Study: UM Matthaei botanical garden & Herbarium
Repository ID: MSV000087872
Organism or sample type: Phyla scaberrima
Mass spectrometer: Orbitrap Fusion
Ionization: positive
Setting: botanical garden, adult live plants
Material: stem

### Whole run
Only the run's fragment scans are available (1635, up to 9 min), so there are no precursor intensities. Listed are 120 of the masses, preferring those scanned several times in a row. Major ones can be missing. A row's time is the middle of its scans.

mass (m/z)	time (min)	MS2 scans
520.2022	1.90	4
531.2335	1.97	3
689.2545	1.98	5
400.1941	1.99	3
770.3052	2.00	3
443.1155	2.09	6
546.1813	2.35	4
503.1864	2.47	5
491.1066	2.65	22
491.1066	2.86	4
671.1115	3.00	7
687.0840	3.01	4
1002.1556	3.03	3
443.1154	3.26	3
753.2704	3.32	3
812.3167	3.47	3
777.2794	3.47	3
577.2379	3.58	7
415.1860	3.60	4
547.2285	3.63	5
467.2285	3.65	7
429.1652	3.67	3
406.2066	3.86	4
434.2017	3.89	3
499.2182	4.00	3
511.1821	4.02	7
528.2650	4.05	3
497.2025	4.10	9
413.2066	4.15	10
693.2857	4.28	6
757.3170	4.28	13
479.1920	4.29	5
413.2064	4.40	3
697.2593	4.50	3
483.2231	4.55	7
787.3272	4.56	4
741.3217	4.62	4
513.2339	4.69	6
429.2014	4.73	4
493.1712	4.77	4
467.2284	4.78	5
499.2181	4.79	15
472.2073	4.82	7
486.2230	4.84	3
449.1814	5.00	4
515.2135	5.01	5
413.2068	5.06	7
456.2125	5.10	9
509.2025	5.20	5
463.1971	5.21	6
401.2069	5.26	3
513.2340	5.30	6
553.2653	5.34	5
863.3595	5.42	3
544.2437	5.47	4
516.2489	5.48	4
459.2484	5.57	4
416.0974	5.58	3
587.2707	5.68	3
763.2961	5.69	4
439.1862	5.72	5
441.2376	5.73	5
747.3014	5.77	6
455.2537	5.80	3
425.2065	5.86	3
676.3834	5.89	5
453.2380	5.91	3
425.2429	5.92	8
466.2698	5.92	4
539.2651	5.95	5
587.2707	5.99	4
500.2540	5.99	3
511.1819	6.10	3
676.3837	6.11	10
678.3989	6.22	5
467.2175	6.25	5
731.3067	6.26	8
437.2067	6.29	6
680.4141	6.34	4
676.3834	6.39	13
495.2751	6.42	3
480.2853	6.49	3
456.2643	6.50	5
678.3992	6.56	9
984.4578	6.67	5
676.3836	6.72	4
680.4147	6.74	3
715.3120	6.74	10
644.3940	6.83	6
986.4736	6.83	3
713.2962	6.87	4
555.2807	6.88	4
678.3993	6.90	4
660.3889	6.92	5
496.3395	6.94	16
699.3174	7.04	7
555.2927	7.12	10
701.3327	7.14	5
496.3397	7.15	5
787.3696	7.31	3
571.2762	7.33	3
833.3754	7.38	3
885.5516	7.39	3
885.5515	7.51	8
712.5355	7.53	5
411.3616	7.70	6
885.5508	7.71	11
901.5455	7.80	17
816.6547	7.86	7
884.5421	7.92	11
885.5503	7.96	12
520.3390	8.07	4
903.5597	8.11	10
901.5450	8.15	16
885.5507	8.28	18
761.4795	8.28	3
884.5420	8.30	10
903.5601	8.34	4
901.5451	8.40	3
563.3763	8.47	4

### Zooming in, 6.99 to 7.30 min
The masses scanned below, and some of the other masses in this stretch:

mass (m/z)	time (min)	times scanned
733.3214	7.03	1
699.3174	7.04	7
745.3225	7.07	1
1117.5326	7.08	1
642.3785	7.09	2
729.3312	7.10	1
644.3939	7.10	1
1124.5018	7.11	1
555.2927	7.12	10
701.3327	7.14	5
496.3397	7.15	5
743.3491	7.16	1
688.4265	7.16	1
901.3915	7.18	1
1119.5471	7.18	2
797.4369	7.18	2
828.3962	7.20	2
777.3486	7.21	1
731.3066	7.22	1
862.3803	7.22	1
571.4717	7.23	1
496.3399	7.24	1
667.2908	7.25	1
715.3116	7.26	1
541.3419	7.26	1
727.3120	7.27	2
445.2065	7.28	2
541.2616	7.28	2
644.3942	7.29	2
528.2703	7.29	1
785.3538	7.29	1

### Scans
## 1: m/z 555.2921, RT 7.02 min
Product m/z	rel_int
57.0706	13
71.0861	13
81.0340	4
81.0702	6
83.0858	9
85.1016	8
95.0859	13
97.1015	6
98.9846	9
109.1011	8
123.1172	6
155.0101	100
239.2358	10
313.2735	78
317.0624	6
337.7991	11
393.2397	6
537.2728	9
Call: Likely the lipid LPI 16:0 (C25H49O12P, [M+H-H2O]+). Confidence 0.71.
Peaks: 57.0706 C4H9+ | 71.0861 C5H11+ | 81.0340 C5H5O+ | 81.0702 C6H9+ | 83.0858 C6H11+ | 85.1016 C6H13+ | 95.0859 C7H11+ | 97.1015 C7H13+ | 98.9846 H4O4P+ | 109.1011 C8H13+ | 123.1172 C9H15+ | 155.0101 C3H8O5P+ | 239.2358 C16H31O+ | 313.2735 C19H37O3+ | 317.0624 C9H18O10P+ | 393.2397 C19H38O6P+

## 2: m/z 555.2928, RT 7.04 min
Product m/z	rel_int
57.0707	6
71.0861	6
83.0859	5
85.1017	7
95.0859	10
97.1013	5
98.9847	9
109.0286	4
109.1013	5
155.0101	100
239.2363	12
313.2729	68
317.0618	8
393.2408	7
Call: Likely the lipid LPI 16:0 (C25H49O12P, [M+H-H2O]+). Confidence 0.72.
Peaks: 57.0707 C4H9+ | 71.0861 C5H11+ | 83.0859 C6H11+ | 85.1017 C6H13+ | 95.0859 C7H11+ | 97.1013 C7H13+ | 98.9847 H4O4P+ | 109.0286 C6H5O2+ | 109.1013 C8H13+ | 155.0101 C3H8O5P+ | 239.2363 C16H31O+ | 313.2729 C19H37O3+ | 317.0618 C9H18O10P+

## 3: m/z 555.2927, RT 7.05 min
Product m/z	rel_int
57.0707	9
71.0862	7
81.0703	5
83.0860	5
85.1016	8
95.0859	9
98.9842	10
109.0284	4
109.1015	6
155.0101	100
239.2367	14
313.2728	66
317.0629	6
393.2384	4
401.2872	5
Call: Likely the lipid LPI 16:0 (C25H49O12P, [M+H-H2O]+). Confidence 0.72.
Peaks: 57.0707 C4H9+ | 71.0862 C5H11+ | 81.0703 C6H9+ | 83.0860 C6H11+ | 85.1016 C6H13+ | 95.0859 C7H11+ | 98.9842 H4O4P+ | 109.0284 C6H5O2+ | 109.1015 C8H13+ | 155.0101 C3H8O5P+ | 239.2367 C16H31O+ | 313.2728 C19H37O3+ | 317.0629 C9H18O10P+ | 393.2384 C19H38O6P+

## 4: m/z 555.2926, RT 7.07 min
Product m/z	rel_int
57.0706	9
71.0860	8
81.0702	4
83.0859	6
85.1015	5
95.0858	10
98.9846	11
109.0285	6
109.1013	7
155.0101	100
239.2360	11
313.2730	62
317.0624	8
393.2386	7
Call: Likely the lipid LPI 16:0 (C25H49O12P, [M+H-H2O]+). Confidence 0.72.
Peaks: 57.0706 C4H9+ | 71.0860 C5H11+ | 81.0702 C6H9+ | 83.0859 C6H11+ | 85.1015 C6H13+ | 95.0858 C7H11+ | 98.9846 H4O4P+ | 109.0285 C6H5O2+ | 109.1013 C8H13+ | 155.0101 C3H8O5P+ | 239.2360 C16H31O+ | 313.2730 C19H37O3+ | 317.0624 C9H18O10P+ | 393.2386 C19H38O6P+

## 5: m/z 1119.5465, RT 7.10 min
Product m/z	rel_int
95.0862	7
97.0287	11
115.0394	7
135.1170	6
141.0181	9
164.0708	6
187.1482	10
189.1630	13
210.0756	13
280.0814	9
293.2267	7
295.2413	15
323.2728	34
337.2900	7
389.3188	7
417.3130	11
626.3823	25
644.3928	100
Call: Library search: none. Formula: undetermined. Low-mass fragments fit 141.0181 C6H5O4+, 135.1170 C10H15+, 97.0287 C5H5O2+.

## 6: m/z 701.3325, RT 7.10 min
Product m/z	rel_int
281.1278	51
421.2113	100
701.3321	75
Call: C42H45N4O6+; most likely C42H44N4O6 as [M+H]+. No structure assigned. Confidence 0.91.
Chance of each structure for C42H44N4O6 [M+H]+: COC(=O)C1=COC(C)C2Cn3ccc4c5ccccc5nc-4c3C(C3OC(C)C4CN5CCc6c([nH]c7ccccc67)C5CC4C3C(=O)OC)C12: 20% | COC(=O)C1=CN2CCc3c([nH]c4ccccc34)C2CC1C1=COC(C2C(C)OC=C3C(=O)N4CCc5c([nH]c6cc(O)ccc56)C4CC32)CC1C (in silico): 4% | none of these: 76%
Peaks: 281.1278 C17H17N2O2+ | 421.2113 C25H29N2O4+ | 701.3321 precursor

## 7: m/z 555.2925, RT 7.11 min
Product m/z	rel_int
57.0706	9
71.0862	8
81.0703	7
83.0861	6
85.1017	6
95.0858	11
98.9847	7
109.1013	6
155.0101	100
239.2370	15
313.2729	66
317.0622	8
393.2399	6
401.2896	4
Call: Likely the lipid LPI 16:0 (C25H49O12P, [M+H-H2O]+). Confidence 0.72.
Peaks: 57.0706 C4H9+ | 71.0862 C5H11+ | 81.0703 C6H9+ | 83.0861 C6H11+ | 85.1017 C6H13+ | 95.0858 C7H11+ | 98.9847 H4O4P+ | 109.1013 C8H13+ | 155.0101 C3H8O5P+ | 239.2370 C16H31O+ | 313.2729 C19H37O3+ | 317.0622 C9H18O10P+ | 393.2399 C19H38O6P+ | 401.2896 C22H41O6+

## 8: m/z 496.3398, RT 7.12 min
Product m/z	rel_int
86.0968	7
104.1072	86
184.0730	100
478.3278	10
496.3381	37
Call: LPC 16:0, C24H50NO7P, [M+H]+; lysophosphatidylcholine by its class-specific fragments.
Peaks: 86.0968 C5H12N+ | 104.1072 C5H14NO+ | 184.0730 C5H15NO4P+ | 478.3278 C24H49NO6P+ (H2O lost) | 496.3381 precursor

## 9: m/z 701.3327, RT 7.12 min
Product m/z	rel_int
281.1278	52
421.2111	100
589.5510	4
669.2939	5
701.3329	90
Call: C42H45N4O6+; most likely C42H44N4O6 as [M+H]+. No structure assigned. Confidence 0.89.
Chance of each structure for C42H44N4O6 [M+H]+: COC(=O)C1=COC(C)C2Cn3ccc4c5ccccc5nc-4c3C(C3OC(C)C4CN5CCc6c([nH]c7ccccc67)C5CC4C3C(=O)OC)C12: 20% | COC(=O)C1=CN2CCc3c([nH]c4ccccc34)C2CC1C1=COC(C2C(C)OC=C3C(=O)N4CCc5c([nH]c6cc(O)ccc56)C4CC32)CC1C (in silico): 4% | none of these: 76%
Peaks: 281.1278 C17H17N2O2+ | 421.2111 C25H29N2O4+ | 701.3329 precursor

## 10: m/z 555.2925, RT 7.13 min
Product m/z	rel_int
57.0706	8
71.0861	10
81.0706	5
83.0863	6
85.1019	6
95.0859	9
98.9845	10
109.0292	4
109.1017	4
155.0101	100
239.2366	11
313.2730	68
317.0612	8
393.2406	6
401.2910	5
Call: Likely the lipid LPI 16:0 (C25H49O12P, [M+H-H2O]+). Confidence 0.72.
Peaks: 57.0706 C4H9+ | 71.0861 C5H11+ | 81.0706 C6H9+ | 83.0863 C6H11+ | 85.1019 C6H13+ | 95.0859 C7H11+ | 98.9845 H4O4P+ | 109.0292 C6H5O2+ | 109.1017 C8H13+ | 155.0101 C3H8O5P+ | 239.2366 C16H31O+ | 313.2730 C19H37O3+ | 393.2406 C19H38O6P+

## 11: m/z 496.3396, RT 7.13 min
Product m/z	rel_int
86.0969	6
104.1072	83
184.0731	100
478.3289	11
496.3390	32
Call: lysophosphatidylcholine; LPC 16:0; C24H50NO7P; [M+H]+.
Peaks: 86.0969 C5H12N+ | 104.1072 C5H14NO+ | 184.0731 C5H15NO4P+ | 478.3289 C24H49NO6P+ (H2O lost) | 496.3390 precursor

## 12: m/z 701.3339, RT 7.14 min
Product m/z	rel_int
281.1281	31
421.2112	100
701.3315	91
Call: C42H45N4O6+; most likely C42H44N4O6 as [M+H]+. No structure assigned. This scan alone may not settle the call. Confidence 0.84.
Chance of each structure for C42H44N4O6 [M+H]+: COC(=O)C1=COC(C)C2Cn3ccc4c5ccccc5nc-4c3C(C3OC(C)C4CN5CCc6c([nH]c7ccccc67)C5CC4C3C(=O)OC)C12: 16% | COC(=O)C1=CN2CCc3c([nH]c4ccccc34)C2CC1C1=COC(C2C(C)OC=C3C(=O)N4CCc5c([nH]c6cc(O)ccc56)C4CC32)CC1C (in silico): 3% | none of these: 81%
Peaks: 281.1281 C17H17N2O2+ | 421.2112 C25H29N2O4+ | 701.3315 precursor

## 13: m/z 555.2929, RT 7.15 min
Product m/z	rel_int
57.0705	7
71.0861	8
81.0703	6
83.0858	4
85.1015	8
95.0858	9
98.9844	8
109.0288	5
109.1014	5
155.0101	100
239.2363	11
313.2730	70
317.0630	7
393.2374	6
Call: Likely the lipid LPI 16:0 (C25H49O12P, [M+H-H2O]+). Confidence 0.72.
Peaks: 57.0705 C4H9+ | 71.0861 C5H11+ | 81.0703 C6H9+ | 83.0858 C6H11+ | 85.1015 C6H13+ | 95.0858 C7H11+ | 98.9844 H4O4P+ | 109.0288 C6H5O2+ | 109.1014 C8H13+ | 155.0101 C3H8O5P+ | 239.2363 C16H31O+ | 313.2730 C19H37O3+ | 317.0630 C9H18O10P+

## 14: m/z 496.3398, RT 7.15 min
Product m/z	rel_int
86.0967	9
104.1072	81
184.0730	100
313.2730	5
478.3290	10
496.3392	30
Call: Lipid: LPC 16:0 (C24H50NO7P, [M+H]+).
Peaks: 86.0967 C5H12N+ | 104.1072 C5H14NO+ | 184.0730 C5H15NO4P+ | 313.2730 C19H37O3+ | 478.3290 C24H49NO6P+ (H2O lost) | 496.3392 precursor

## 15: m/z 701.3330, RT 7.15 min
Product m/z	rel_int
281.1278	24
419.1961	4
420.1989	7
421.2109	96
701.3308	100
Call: C42H45N4O6+; most likely C42H44N4O6 as [M+H]+. No structure assigned. Confidence 0.89.
Chance of each structure for C42H44N4O6 [M+H]+: COC(=O)C1=COC(C)C2Cn3ccc4c5ccccc5nc-4c3C(C3OC(C)C4CN5CCc6c([nH]c7ccccc67)C5CC4C3C(=O)OC)C12: 20% | COC(=O)C1=CN2CCc3c([nH]c4ccccc34)C2CC1C1=COC(C2C(C)OC=C3C(=O)N4CCc5c([nH]c6cc(O)ccc56)C4CC32)CC1C (in silico): 4% | none of these: 76%
Peaks: 281.1278 C17H17N2O2+ | 419.1961 C25H27N2O4+ | 421.2109 C25H29N2O4+ | 701.3308 precursor

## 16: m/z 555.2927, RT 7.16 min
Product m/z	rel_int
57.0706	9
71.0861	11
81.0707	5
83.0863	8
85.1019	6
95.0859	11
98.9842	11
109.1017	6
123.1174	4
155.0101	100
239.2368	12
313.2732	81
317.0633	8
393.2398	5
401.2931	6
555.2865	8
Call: Likely the lipid LPI 16:0 (C25H49O12P, [M+H-H2O]+). Confidence 0.72.
Peaks: 57.0706 C4H9+ | 71.0861 C5H11+ | 81.0707 C6H9+ | 83.0863 C6H11+ | 85.1019 C6H13+ | 95.0859 C7H11+ | 98.9842 H4O4P+ | 109.1017 C8H13+ | 123.1174 C9H15+ | 155.0101 C3H8O5P+ | 239.2368 C16H31O+ | 313.2732 C19H37O3+ | 317.0633 C9H18O10P+ | 393.2398 C19H38O6P+ | 555.2865 precursor

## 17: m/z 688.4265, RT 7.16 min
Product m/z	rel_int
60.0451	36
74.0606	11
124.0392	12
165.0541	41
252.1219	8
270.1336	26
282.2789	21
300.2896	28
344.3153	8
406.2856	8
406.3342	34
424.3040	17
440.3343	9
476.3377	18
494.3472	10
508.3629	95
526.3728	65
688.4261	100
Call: Tentative composition C35H62NO12+. Confidence 0.65.
Peaks: 60.0451 C2H6NO+ | 74.0606 C3H8NO+ | 124.0392 C6H6NO2+ | 165.0541 C9H9O3+ | 252.1219 C13H18NO4+ | 270.1336 C13H20NO5+ | 282.2789 C18H36NO+ | 300.2896 C18H38NO2+ | 344.3153 C20H42NO3+ | 424.3040 C24H42NO5+ | 476.3377 C28H46NO5+ | 494.3472 C28H48NO6+ | 508.3629 C29H50NO6+ | 526.3728 C29H52NO7+ | 688.4261 precursor

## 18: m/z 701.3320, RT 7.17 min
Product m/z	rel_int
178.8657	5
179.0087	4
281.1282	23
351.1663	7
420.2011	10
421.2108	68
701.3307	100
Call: C42H45N4O6+; most likely C42H44N4O6 as [M+H]+. No structure assigned. This scan alone may not settle the call. Confidence 0.85.
Chance of each structure for C42H44N4O6 [M+H]+: COC(=O)C1=COC(C)C2Cn3ccc4c5ccccc5nc-4c3C(C3OC(C)C4CN5CCc6c([nH]c7ccccc67)C5CC4C3C(=O)OC)C12: 16% | COC(=O)C1=CN2CCc3c([nH]c4ccccc34)C2CC1C1=COC(C2C(C)OC=C3C(=O)N4CCc5c([nH]c6cc(O)ccc56)C4CC32)CC1C (in silico): 3% | none of these: 81%
Peaks: 281.1282 C17H17N2O2+ | 351.1663 C16H23N4O5+ | 421.2108 C25H29N2O4+ | 701.3307 precursor

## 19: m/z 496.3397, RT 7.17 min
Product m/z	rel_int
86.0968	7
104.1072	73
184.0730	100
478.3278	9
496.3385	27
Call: [M+H]+ of LPC 16:0, C24H50NO7P (rule-based lipid annotation).
Peaks: 86.0968 C5H12N+ | 104.1072 C5H14NO+ | 184.0730 C5H15NO4P+ | 478.3278 C24H49NO6P+ (H2O lost) | 496.3385 precursor

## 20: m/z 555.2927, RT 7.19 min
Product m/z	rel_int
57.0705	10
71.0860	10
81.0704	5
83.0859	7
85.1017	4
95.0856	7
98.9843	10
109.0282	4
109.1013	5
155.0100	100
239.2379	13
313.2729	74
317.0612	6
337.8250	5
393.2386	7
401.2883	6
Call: Likely the lipid LPI 16:0 (C25H49O12P, [M+H-H2O]+). Confidence 0.72.
Peaks: 57.0705 C4H9+ | 71.0860 C5H11+ | 81.0704 C6H9+ | 83.0859 C6H11+ | 85.1017 C6H13+ | 95.0856 C7H11+ | 98.9843 H4O4P+ | 109.0282 C6H5O2+ | 109.1013 C8H13+ | 155.0100 C3H8O5P+ | 313.2729 C19H37O3+ | 393.2386 C19H38O6P+ | 401.2883 C22H41O6+

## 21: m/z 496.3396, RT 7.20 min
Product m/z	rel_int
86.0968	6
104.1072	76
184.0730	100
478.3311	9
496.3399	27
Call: Lipid: LPC 16:0 (C24H50NO7P, [M+H]+).
Peaks: 86.0968 C5H12N+ | 104.1072 C5H14NO+ | 184.0730 C5H15NO4P+ | 496.3399 precursor

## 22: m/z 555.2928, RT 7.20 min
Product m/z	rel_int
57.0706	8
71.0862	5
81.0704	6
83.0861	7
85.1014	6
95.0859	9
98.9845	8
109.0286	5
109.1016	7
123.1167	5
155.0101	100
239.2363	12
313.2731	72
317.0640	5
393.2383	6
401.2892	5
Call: Likely the lipid LPI 16:0 (C25H49O12P, [M+H-H2O]+). Confidence 0.72.
Peaks: 57.0706 C4H9+ | 71.0862 C5H11+ | 81.0704 C6H9+ | 83.0861 C6H11+ | 85.1014 C6H13+ | 95.0859 C7H11+ | 98.9845 H4O4P+ | 109.0286 C6H5O2+ | 109.1016 C8H13+ | 123.1167 C9H15+ | 155.0101 C3H8O5P+ | 239.2363 C16H31O+ | 313.2731 C19H37O3+ | 401.2892 C22H41O6+

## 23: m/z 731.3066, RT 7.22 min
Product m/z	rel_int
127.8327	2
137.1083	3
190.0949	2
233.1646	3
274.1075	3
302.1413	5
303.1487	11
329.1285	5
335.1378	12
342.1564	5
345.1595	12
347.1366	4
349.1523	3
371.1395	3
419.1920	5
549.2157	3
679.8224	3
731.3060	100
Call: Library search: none. Ranked ion formulas (unconfirmed): C42H43N4O8+ 0.09.

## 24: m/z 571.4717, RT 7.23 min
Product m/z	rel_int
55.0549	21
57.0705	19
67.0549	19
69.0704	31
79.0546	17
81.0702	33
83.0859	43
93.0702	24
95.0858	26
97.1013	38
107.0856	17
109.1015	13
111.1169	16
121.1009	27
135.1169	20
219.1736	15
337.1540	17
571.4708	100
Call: Tentative composition C37H63O4+.
Peaks: 55.0549 C4H7+ | 57.0705 C4H9+ | 67.0549 C5H7+ | 69.0704 C5H9+ | 79.0546 C6H7+ | 81.0702 C6H9+ | 83.0859 C6H11+ | 93.0702 C7H9+ | 95.0858 C7H11+ | 97.1013 C7H13+ | 107.0856 C8H11+ | 109.1015 C8H13+ | 111.1169 C8H15+ | 121.1009 C9H13+ | 135.1169 C10H15+ | 219.1736 C15H23O+ | 571.4708 precursor

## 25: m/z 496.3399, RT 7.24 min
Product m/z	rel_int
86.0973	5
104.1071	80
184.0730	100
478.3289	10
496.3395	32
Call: Level 3: LPC 16:0 | C24H50NO7P | [M+H]+.
Peaks: 86.0973 C5H12N+ | 104.1071 C5H14NO+ | 184.0730 C5H15NO4P+ | 478.3289 C24H49NO6P+ (H2O lost) | 496.3395 precursor

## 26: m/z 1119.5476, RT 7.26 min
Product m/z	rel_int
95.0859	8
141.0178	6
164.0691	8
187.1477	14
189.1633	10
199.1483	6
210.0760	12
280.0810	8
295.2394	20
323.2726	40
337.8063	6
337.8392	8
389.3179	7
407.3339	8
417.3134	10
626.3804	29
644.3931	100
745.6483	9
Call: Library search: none. Formula: undetermined. Low-mass fragments fit 141.0178 C6H5O4+.

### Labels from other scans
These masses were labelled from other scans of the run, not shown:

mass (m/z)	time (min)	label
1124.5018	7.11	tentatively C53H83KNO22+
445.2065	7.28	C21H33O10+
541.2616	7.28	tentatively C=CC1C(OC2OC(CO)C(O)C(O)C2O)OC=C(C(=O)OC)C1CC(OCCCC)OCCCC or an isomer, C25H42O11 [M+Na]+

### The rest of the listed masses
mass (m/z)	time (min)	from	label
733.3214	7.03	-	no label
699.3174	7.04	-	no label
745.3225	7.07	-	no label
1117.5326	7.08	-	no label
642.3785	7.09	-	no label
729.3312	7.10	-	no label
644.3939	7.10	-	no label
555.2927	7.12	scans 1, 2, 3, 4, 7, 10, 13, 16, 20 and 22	likely LPI 16:0, C25H49O12P [M+H-H2O]+
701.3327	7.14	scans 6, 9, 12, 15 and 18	probably C42H44N4O6 [M+H]+
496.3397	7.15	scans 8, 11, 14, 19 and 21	LPC 16:0, C24H50NO7P [M+H]+
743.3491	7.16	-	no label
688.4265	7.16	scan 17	tentatively C35H62NO12+
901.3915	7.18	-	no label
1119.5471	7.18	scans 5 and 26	no label
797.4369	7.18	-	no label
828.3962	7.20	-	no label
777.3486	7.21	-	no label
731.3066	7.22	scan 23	no label
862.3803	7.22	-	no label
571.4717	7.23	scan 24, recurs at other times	tentatively C37H63O4+ (perhaps background, or a peak's tail)
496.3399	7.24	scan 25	LPC 16:0, C24H50NO7P [M+H]+
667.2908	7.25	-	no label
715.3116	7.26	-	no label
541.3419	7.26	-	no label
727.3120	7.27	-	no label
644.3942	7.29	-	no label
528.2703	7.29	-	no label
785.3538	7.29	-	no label